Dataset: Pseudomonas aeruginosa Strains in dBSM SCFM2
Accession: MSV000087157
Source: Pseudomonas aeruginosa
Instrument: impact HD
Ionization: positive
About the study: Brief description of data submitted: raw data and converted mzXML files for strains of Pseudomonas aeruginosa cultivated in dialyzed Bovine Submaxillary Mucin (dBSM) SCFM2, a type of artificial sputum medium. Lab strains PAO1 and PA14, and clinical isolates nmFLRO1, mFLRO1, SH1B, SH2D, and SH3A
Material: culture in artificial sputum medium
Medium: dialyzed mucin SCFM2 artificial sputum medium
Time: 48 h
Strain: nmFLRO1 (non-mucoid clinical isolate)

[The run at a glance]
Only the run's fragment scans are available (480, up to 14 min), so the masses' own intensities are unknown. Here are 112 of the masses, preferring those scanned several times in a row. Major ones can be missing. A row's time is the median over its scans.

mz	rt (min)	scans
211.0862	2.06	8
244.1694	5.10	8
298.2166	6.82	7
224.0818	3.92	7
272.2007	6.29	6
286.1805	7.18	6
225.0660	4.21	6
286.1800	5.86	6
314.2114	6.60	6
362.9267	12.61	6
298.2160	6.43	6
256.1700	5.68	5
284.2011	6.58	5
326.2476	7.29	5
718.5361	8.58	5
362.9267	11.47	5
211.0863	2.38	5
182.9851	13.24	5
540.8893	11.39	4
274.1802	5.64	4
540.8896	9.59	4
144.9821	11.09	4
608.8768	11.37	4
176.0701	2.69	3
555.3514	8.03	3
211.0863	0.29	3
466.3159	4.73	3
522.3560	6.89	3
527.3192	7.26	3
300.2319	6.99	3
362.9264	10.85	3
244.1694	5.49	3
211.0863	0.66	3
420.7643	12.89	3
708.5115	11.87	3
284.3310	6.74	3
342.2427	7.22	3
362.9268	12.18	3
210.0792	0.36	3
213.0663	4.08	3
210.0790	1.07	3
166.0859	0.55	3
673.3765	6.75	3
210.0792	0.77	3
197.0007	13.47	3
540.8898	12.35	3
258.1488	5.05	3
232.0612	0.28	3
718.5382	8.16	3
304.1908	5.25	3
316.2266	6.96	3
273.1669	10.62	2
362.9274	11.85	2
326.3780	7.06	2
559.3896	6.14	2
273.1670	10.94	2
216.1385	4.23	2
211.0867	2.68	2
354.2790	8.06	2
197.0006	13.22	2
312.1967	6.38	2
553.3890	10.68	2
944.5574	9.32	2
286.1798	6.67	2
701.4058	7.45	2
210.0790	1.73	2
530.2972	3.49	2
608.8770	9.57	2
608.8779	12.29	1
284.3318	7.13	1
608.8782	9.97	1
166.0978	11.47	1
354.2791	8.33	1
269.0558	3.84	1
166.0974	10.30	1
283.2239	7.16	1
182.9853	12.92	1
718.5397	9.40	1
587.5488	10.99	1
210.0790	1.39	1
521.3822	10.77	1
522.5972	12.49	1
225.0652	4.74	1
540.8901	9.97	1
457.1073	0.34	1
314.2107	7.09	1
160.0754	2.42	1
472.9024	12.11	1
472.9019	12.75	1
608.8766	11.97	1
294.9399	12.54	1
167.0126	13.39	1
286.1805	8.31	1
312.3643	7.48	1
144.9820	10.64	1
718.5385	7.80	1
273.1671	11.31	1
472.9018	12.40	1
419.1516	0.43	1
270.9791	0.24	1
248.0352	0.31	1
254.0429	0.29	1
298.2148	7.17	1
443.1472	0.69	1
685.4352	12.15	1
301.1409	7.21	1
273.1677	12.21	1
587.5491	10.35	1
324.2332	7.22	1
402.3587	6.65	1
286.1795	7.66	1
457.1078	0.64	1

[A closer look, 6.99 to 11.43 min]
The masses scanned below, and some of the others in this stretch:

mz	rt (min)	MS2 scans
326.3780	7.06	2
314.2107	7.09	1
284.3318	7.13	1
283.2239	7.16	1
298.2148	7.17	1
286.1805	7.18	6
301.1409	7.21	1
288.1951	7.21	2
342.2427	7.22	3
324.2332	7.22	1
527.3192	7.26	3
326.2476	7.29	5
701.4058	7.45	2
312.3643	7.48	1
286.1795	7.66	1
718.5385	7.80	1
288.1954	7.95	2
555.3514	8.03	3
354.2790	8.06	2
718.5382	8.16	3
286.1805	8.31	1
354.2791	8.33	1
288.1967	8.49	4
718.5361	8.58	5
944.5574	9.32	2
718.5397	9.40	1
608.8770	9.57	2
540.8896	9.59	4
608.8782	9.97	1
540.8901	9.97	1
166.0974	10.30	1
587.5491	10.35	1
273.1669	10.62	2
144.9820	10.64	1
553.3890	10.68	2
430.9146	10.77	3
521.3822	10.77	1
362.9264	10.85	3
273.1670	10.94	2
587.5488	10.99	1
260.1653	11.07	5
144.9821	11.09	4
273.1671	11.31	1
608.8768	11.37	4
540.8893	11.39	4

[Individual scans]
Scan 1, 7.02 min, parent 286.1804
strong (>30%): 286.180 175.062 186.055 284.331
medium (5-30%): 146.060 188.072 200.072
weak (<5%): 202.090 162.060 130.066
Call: Likely formula C18H23NO2 ([M+H]+, ion C18H24NO2+).
Peaks:
130.066 = C9H8N+ loss of C9H16O2
146.060 = C9H8NO+ loss of C9H16O
175.062 = C10H9NO2+•
186.055 = C11H8NO2+ loss of C7H16
286.180 = C18H24NO2+ precursor

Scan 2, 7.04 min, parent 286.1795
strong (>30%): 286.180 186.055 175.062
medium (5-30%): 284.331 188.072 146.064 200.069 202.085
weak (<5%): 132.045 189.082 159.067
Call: Likely formula C18H23NO2 ([M+H]+, ion C18H24NO2+). This scan alone may not settle the call.
Peaks:
132.045 = C8H6NO+ loss of C10H18O
175.062 = C10H9NO2+•
186.055 = C11H8NO2+ loss of C7H16
286.180 = C18H24NO2+ precursor
Possible structures for C18H23NO2 [M+H]+ (probability):
1-hydroxy-2-(non-1-en-1-yl)quinolin-4-one, CCCCCCCC=Cc1cc(=O)c2ccccc2n1O 0.20
CCCCCCCC=Cc1[nH]c2ccccc2c(=O)c1O (in silico) 0.07
none of these 0.73

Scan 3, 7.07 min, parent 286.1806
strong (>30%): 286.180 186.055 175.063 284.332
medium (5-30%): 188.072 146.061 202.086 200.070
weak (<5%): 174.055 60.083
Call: Likely formula C18H23NO2 ([M+H]+, ion C18H24NO2+). Class: Quinolines and derivatives.
Peaks:
146.061 = C9H8NO+ loss of C9H16O
174.055 = C10H8NO2+ loss of C8H16
175.063 = C10H9NO2+•
186.055 = C11H8NO2+ loss of C7H16
200.070 = C12H10NO2+ loss of C6H14
202.086 = C12H12NO2+ loss of C6H12
286.180 = C18H24NO2+ precursor

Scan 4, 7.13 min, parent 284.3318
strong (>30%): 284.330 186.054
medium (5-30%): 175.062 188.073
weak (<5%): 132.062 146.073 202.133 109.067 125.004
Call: Ion formula probably C19H42N+. This scan alone may not settle the call.

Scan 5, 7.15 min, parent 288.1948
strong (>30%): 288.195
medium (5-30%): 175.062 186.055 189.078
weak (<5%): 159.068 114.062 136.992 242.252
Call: Ion formula probably C18H26NO2+. This scan alone may not settle the call.
Peaks:
159.068 = C10H9NO+•
175.062 = C10H9NO2+•
189.078 = C11H11NO2+•
288.195 = C18H26NO2+ precursor

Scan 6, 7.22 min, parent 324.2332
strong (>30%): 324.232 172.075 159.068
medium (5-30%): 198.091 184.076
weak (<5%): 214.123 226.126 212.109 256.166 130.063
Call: Candidate ion formulas, none certain: C22H30NO+ 0.59. The first would be C22H29NO as [M+H]+. Under C22H30NO+: assigned product ions: 214.123 C14H16NO+, 198.091 C13H12NO+, 184.076 C12H10NO+, 172.075 C11H10NO+. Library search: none.

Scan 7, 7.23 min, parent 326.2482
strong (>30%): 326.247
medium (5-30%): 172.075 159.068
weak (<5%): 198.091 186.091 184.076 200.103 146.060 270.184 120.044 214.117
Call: Likely formula C22H31NO ([M+H]+, ion C22H32NO+). Class: Quinolines and derivatives.
Peaks:
120.044 = C7H6NO+
146.060 = C9H8NO+ loss of C13H24
159.068 = C10H9NO+•
172.075 = C11H10NO+ loss of C11H22
184.076 = C12H10NO+ loss of C10H22
186.091 = C12H12NO+ loss of C10H20
198.091 = C13H12NO+ loss of C9H20
270.184 = C18H24NO+ loss of C4H8
326.247 = C22H32NO+ precursor

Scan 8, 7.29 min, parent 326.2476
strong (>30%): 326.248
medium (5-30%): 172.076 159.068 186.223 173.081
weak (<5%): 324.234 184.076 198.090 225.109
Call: Likely formula C22H31NO ([M+H]+, ion C22H32NO+).
Peaks:
159.068 = C10H9NO+•
172.076 = C11H10NO+ loss of C11H22
184.076 = C12H10NO+ loss of C10H22
198.090 = C13H12NO+ loss of C9H20
326.248 = C22H32NO+ precursor

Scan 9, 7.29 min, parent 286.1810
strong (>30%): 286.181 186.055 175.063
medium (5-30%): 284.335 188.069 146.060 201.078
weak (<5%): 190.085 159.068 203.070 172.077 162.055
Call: Likely formula C18H23NO2 ([M+H]+, ion C18H24NO2+).
Peaks:
146.060 = C9H8NO+ loss of C9H16O
162.055 = C9H8NO2+ loss of C9H16
175.063 = C10H9NO2+•
186.055 = C11H8NO2+ loss of C7H16
190.085 = C11H12NO2+ loss of C7H12
201.078 = C12H11NO2+•
286.181 = C18H24NO2+ precursor
Possible structures for C18H23NO2 [M+H]+ (probability):
1-hydroxy-2-(non-1-en-1-yl)quinolin-4-one, CCCCCCCC=Cc1cc(=O)c2ccccc2n1O 0.25
CCCCCCCC=Cc1[nH]c2ccccc2c(=O)c1O (in silico) 0.09
none of these 0.66

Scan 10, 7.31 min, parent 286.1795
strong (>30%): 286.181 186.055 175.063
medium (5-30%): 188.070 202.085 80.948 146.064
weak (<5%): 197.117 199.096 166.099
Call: Likely formula C18H23NO2 ([M+H]+, ion C18H24NO2+).
Peaks:
175.063 = C10H9NO2+•
186.055 = C11H8NO2+ loss of C7H16
188.070 = C11H10NO2+ loss of C7H14
286.181 = C18H24NO2+ precursor

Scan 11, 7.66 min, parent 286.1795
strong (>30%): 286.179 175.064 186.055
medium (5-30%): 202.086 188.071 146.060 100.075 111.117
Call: Likely formula C18H23NO2 ([M+H]+, ion C18H24NO2+).
Peaks:
100.075 = C5H10NO+ loss of C13H14O
111.117 = C8H15+ loss of C10H9NO2
146.060 = C9H8NO+ loss of C9H16O
186.055 = C11H8NO2+ loss of C7H16
188.071 = C11H10NO2+ loss of C7H14
202.086 = C12H12NO2+ loss of C6H12
286.179 = C18H24NO2+ precursor

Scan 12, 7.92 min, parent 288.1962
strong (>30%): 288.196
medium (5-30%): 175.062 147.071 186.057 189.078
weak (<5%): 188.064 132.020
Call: Ion formula probably C18H26NO2+. This scan alone may not settle the call.
Peaks:
175.062 = C10H9NO2+•
189.078 = C11H11NO2+•
288.196 = C18H26NO2+ precursor

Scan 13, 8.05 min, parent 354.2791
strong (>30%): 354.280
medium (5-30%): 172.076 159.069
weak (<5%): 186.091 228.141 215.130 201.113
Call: Likely formula C24H35NO ([M+H]+, ion C24H36NO+).
Peaks:
172.076 = C11H10NO+ loss of C13H26
186.091 = C12H12NO+ loss of C12H24
354.280 = C24H36NO+ precursor
Possible structures for C24H35NO [M+H]+ (probability):
CCCCCCCCC=CCCCCCc1cc(=O)c2ccccc2[nH]1 (in silico) 0.12
none of these 0.88

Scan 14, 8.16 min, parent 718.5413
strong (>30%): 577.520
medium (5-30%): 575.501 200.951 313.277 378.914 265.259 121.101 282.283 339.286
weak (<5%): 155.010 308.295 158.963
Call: PE 34:1, C39H76NO8P, [M+H]+; phosphatidylethanolamine by its class-specific fragments. Sum composition; the individual chains are not resolved.
Peaks:
121.101 = C9H13+
155.010 = C3H8O5P+
308.295 = C20H38NO+
313.277 = C22H35N+•
575.501 = C37H67O4+
577.520 = C37H69O4+ loss of C2H8NO4P

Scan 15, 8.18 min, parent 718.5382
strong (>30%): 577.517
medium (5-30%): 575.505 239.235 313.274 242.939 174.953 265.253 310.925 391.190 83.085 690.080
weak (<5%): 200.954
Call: phosphatidylethanolamine; PE 34:1; C39H76NO8P; [M+H]+. Only the total of carbons and double bonds is known.
Peaks:
83.085 = C6H11+
265.253 = C18H33O+
313.274 = C19H37O3+
577.517 = C37H69O4+ loss of C2H8NO4P

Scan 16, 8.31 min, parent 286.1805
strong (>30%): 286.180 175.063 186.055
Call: Likely formula C18H23NO2 ([M+H]+, ion C18H24NO2+).
Peaks:
175.063 = C10H9NO2+•
186.055 = C11H8NO2+ loss of C7H16
286.180 = C18H24NO2+ precursor
Possible structures for C18H23NO2 [M+H]+ (probability):
1-hydroxy-2-(non-1-en-1-yl)quinolin-4-one, CCCCCCCC=Cc1cc(=O)c2ccccc2n1O 0.16
CCCCCCCC=Cc1[nH]c2ccccc2c(=O)c1O (in silico) 0.05
none of these 0.79

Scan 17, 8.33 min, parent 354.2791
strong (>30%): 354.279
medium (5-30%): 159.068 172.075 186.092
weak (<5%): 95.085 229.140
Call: Likely formula C24H35NO ([M+H]+, ion C24H36NO+).
Peaks:
95.085 = C7H11+
159.068 = C10H9NO+•
172.075 = C11H10NO+ loss of C13H26
186.092 = C12H12NO+ loss of C12H24
354.279 = C24H36NO+ precursor
Possible structures for C24H35NO [M+H]+ (probability):
1-methyl-2-[(Z)-tetradec-5-enyl]quinolin-4-one, CCCCCCCCC=CCCCCc1cc(=O)c2ccccc2n1C 0.11
1-methyl-2-[(Z)-tetradec-4-enyl]quinolin-4-one, CCCCCCCCCC=CCCCc1cc(=O)c2ccccc2n1C 0.07
1-methyl-2-tetradec-13-enylquinolin-4-one, C=CCCCCCCCCCCCCc1cc(=O)c2ccccc2n1C 0.07
CCCCCC=CCCCCCCCCc1cc(=O)c2ccccc2[nH]1 (in silico) 0.06
none of these 0.69

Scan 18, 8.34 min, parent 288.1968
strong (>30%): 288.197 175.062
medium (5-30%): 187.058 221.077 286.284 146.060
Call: Ion formula C18H26NO2+; adduct and structure open.
Peaks:
146.060 = C9H8NO+ loss of C9H18O
175.062 = C10H9NO2+•
288.197 = C18H26NO2+ precursor

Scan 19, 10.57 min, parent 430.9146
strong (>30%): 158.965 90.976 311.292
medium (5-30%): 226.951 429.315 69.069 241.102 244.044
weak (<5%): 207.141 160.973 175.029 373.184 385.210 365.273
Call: Likely salt cluster ion.

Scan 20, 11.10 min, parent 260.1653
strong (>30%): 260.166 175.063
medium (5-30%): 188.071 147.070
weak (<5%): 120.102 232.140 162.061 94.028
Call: Candidate ion formulas, none certain: C16H22NO2+ 0.43. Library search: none.

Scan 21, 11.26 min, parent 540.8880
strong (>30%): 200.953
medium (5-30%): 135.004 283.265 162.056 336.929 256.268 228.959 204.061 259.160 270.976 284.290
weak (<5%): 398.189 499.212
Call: Likely inorganic or metal-containing ion.

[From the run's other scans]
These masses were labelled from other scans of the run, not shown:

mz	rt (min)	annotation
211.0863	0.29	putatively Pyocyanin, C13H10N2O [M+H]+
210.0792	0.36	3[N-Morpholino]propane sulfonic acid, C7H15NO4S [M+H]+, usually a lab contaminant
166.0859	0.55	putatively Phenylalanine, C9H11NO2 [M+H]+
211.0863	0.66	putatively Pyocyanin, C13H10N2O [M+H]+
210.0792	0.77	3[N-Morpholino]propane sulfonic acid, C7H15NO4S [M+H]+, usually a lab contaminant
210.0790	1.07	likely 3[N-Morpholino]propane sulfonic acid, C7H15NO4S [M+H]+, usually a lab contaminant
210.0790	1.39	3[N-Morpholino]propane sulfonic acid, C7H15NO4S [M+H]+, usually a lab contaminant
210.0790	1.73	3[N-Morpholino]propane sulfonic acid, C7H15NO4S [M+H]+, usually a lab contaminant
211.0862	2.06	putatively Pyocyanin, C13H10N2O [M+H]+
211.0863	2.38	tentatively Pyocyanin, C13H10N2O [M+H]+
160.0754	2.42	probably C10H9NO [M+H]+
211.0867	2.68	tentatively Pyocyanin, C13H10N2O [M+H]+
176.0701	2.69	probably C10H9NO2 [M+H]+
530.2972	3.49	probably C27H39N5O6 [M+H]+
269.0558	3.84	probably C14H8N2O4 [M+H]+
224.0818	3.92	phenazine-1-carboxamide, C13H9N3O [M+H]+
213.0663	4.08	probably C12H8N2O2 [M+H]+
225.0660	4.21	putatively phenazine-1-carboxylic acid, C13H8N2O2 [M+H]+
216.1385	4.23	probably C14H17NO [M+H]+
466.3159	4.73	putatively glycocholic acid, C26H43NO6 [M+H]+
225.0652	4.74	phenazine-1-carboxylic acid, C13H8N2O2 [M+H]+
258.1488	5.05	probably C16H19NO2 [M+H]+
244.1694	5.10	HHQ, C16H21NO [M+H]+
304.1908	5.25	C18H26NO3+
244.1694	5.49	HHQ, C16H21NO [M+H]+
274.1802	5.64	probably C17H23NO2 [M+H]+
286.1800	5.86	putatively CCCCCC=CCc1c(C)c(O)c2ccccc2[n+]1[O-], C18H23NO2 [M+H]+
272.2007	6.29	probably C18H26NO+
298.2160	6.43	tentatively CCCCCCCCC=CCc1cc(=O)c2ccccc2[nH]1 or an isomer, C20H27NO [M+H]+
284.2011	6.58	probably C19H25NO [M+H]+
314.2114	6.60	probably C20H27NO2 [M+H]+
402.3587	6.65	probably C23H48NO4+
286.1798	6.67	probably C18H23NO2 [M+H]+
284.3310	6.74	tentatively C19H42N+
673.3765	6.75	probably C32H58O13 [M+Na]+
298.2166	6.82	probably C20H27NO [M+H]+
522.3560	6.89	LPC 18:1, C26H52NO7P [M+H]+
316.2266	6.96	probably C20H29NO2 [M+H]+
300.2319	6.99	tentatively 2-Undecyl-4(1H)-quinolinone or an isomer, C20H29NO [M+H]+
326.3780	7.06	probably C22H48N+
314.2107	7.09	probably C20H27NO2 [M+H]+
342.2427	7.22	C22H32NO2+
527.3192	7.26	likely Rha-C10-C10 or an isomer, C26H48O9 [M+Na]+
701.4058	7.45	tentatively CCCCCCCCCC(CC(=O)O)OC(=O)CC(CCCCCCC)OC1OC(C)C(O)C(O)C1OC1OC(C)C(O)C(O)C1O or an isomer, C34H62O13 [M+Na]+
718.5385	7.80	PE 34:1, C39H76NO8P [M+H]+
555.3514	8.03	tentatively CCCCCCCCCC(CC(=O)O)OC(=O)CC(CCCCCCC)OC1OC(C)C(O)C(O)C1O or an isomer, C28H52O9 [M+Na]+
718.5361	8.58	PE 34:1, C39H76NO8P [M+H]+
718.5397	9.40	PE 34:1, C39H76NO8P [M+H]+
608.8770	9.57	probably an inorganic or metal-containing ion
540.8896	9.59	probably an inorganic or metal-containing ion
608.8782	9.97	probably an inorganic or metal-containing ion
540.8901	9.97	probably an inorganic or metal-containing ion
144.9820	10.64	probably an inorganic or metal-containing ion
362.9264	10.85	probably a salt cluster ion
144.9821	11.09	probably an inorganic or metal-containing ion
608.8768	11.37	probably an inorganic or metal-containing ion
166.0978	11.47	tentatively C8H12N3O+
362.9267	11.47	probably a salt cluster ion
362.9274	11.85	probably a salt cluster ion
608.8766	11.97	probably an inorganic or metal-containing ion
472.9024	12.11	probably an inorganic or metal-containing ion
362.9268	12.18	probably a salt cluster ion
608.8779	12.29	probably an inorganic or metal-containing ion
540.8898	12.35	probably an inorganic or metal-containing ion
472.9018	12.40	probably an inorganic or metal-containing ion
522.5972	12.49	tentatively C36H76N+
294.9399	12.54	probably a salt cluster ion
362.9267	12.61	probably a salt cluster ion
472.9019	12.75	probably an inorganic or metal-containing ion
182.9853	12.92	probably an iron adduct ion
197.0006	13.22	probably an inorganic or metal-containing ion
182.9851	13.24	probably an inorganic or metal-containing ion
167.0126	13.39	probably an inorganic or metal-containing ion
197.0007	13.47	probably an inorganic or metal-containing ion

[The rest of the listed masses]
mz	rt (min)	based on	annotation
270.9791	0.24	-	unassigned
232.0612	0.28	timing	probably [M+Na]+ of the molecule that gives 210.0792 (3[N-Morpholino]propane sulfonic acid), usually a lab contaminant
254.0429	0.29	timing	probably [M+2Na-H]+ of the molecule that gives 210.0792 (3[N-Morpholino]propane sulfonic acid), usually a lab contaminant
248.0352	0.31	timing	probably [M+K]+ of the molecule that gives 210.0792 (3[N-Morpholino]propane sulfonic acid), usually a lab contaminant
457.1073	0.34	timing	probably [2M+K]+ of the molecule that gives 210.0792 (3[N-Morpholino]propane sulfonic acid), usually a lab contaminant
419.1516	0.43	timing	probably [2M+H]+ of the molecule that gives 210.0792 (3[N-Morpholino]propane sulfonic acid), usually a lab contaminant
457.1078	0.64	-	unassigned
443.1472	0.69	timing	probably [2M+Na]+ of the molecule that gives 211.0863 (putatively Pyocyanin)
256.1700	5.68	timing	probably [M+H-H2O]+ of the molecule that gives 274.1802 (C17H23NO2)
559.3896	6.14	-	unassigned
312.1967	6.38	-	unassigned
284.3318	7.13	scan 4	tentatively C19H42N+
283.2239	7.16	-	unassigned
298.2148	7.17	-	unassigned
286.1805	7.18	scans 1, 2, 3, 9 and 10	probably C18H23NO2 [M+H]+
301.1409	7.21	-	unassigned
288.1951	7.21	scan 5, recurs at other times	tentatively C18H26NO2+ (perhaps background, or a peak's tail)
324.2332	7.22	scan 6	unassigned
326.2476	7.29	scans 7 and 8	probably C22H31NO [M+H]+
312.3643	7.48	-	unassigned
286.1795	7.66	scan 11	probably C18H23NO2 [M+H]+
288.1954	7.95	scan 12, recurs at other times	tentatively C18H26NO2+ (perhaps background, or a peak's tail)
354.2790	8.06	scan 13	probably C24H35NO [M+H]+
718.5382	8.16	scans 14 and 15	PE 34:1, C39H76NO8P [M+H]+
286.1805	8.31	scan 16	probably C18H23NO2 [M+H]+
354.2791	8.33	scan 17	probably C24H35NO [M+H]+
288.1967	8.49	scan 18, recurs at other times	C18H26NO2+ (perhaps background, or a peak's tail)
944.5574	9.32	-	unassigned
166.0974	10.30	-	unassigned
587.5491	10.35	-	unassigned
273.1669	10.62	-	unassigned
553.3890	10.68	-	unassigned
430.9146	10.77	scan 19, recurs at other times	probably a salt cluster ion (perhaps background, or a peak's tail)
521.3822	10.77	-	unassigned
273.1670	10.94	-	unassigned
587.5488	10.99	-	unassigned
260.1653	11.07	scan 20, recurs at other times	unassigned (perhaps background, or a peak's tail)
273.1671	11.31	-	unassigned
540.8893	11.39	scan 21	probably an inorganic or metal-containing ion
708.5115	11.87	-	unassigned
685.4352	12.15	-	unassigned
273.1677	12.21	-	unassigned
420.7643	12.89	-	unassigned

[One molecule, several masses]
- At 0.36 min, 6 masses probably come from one molecule, 3[N-Morpholino]propane sulfonic acid (C7H15NO4S), usually a lab contaminant: 210.0792 [M+H]+, 232.0612 [M+Na]+, 248.0352 [M+K]+, 254.0429 [M+2Na-H]+, 419.1516 [2M+H]+ and 457.1073 [2M+K]+.
- At 0.66 min, 2 masses probably come from one molecule, putatively Pyocyanin (C13H10N2O): 211.0863 [M+H]+ and 443.1472 [2M+Na]+.
- At 5.64 min, 2 masses probably come from one molecule, C17H23NO2: 274.1802 [M+H]+ and 256.1700 [M+H-H2O]+.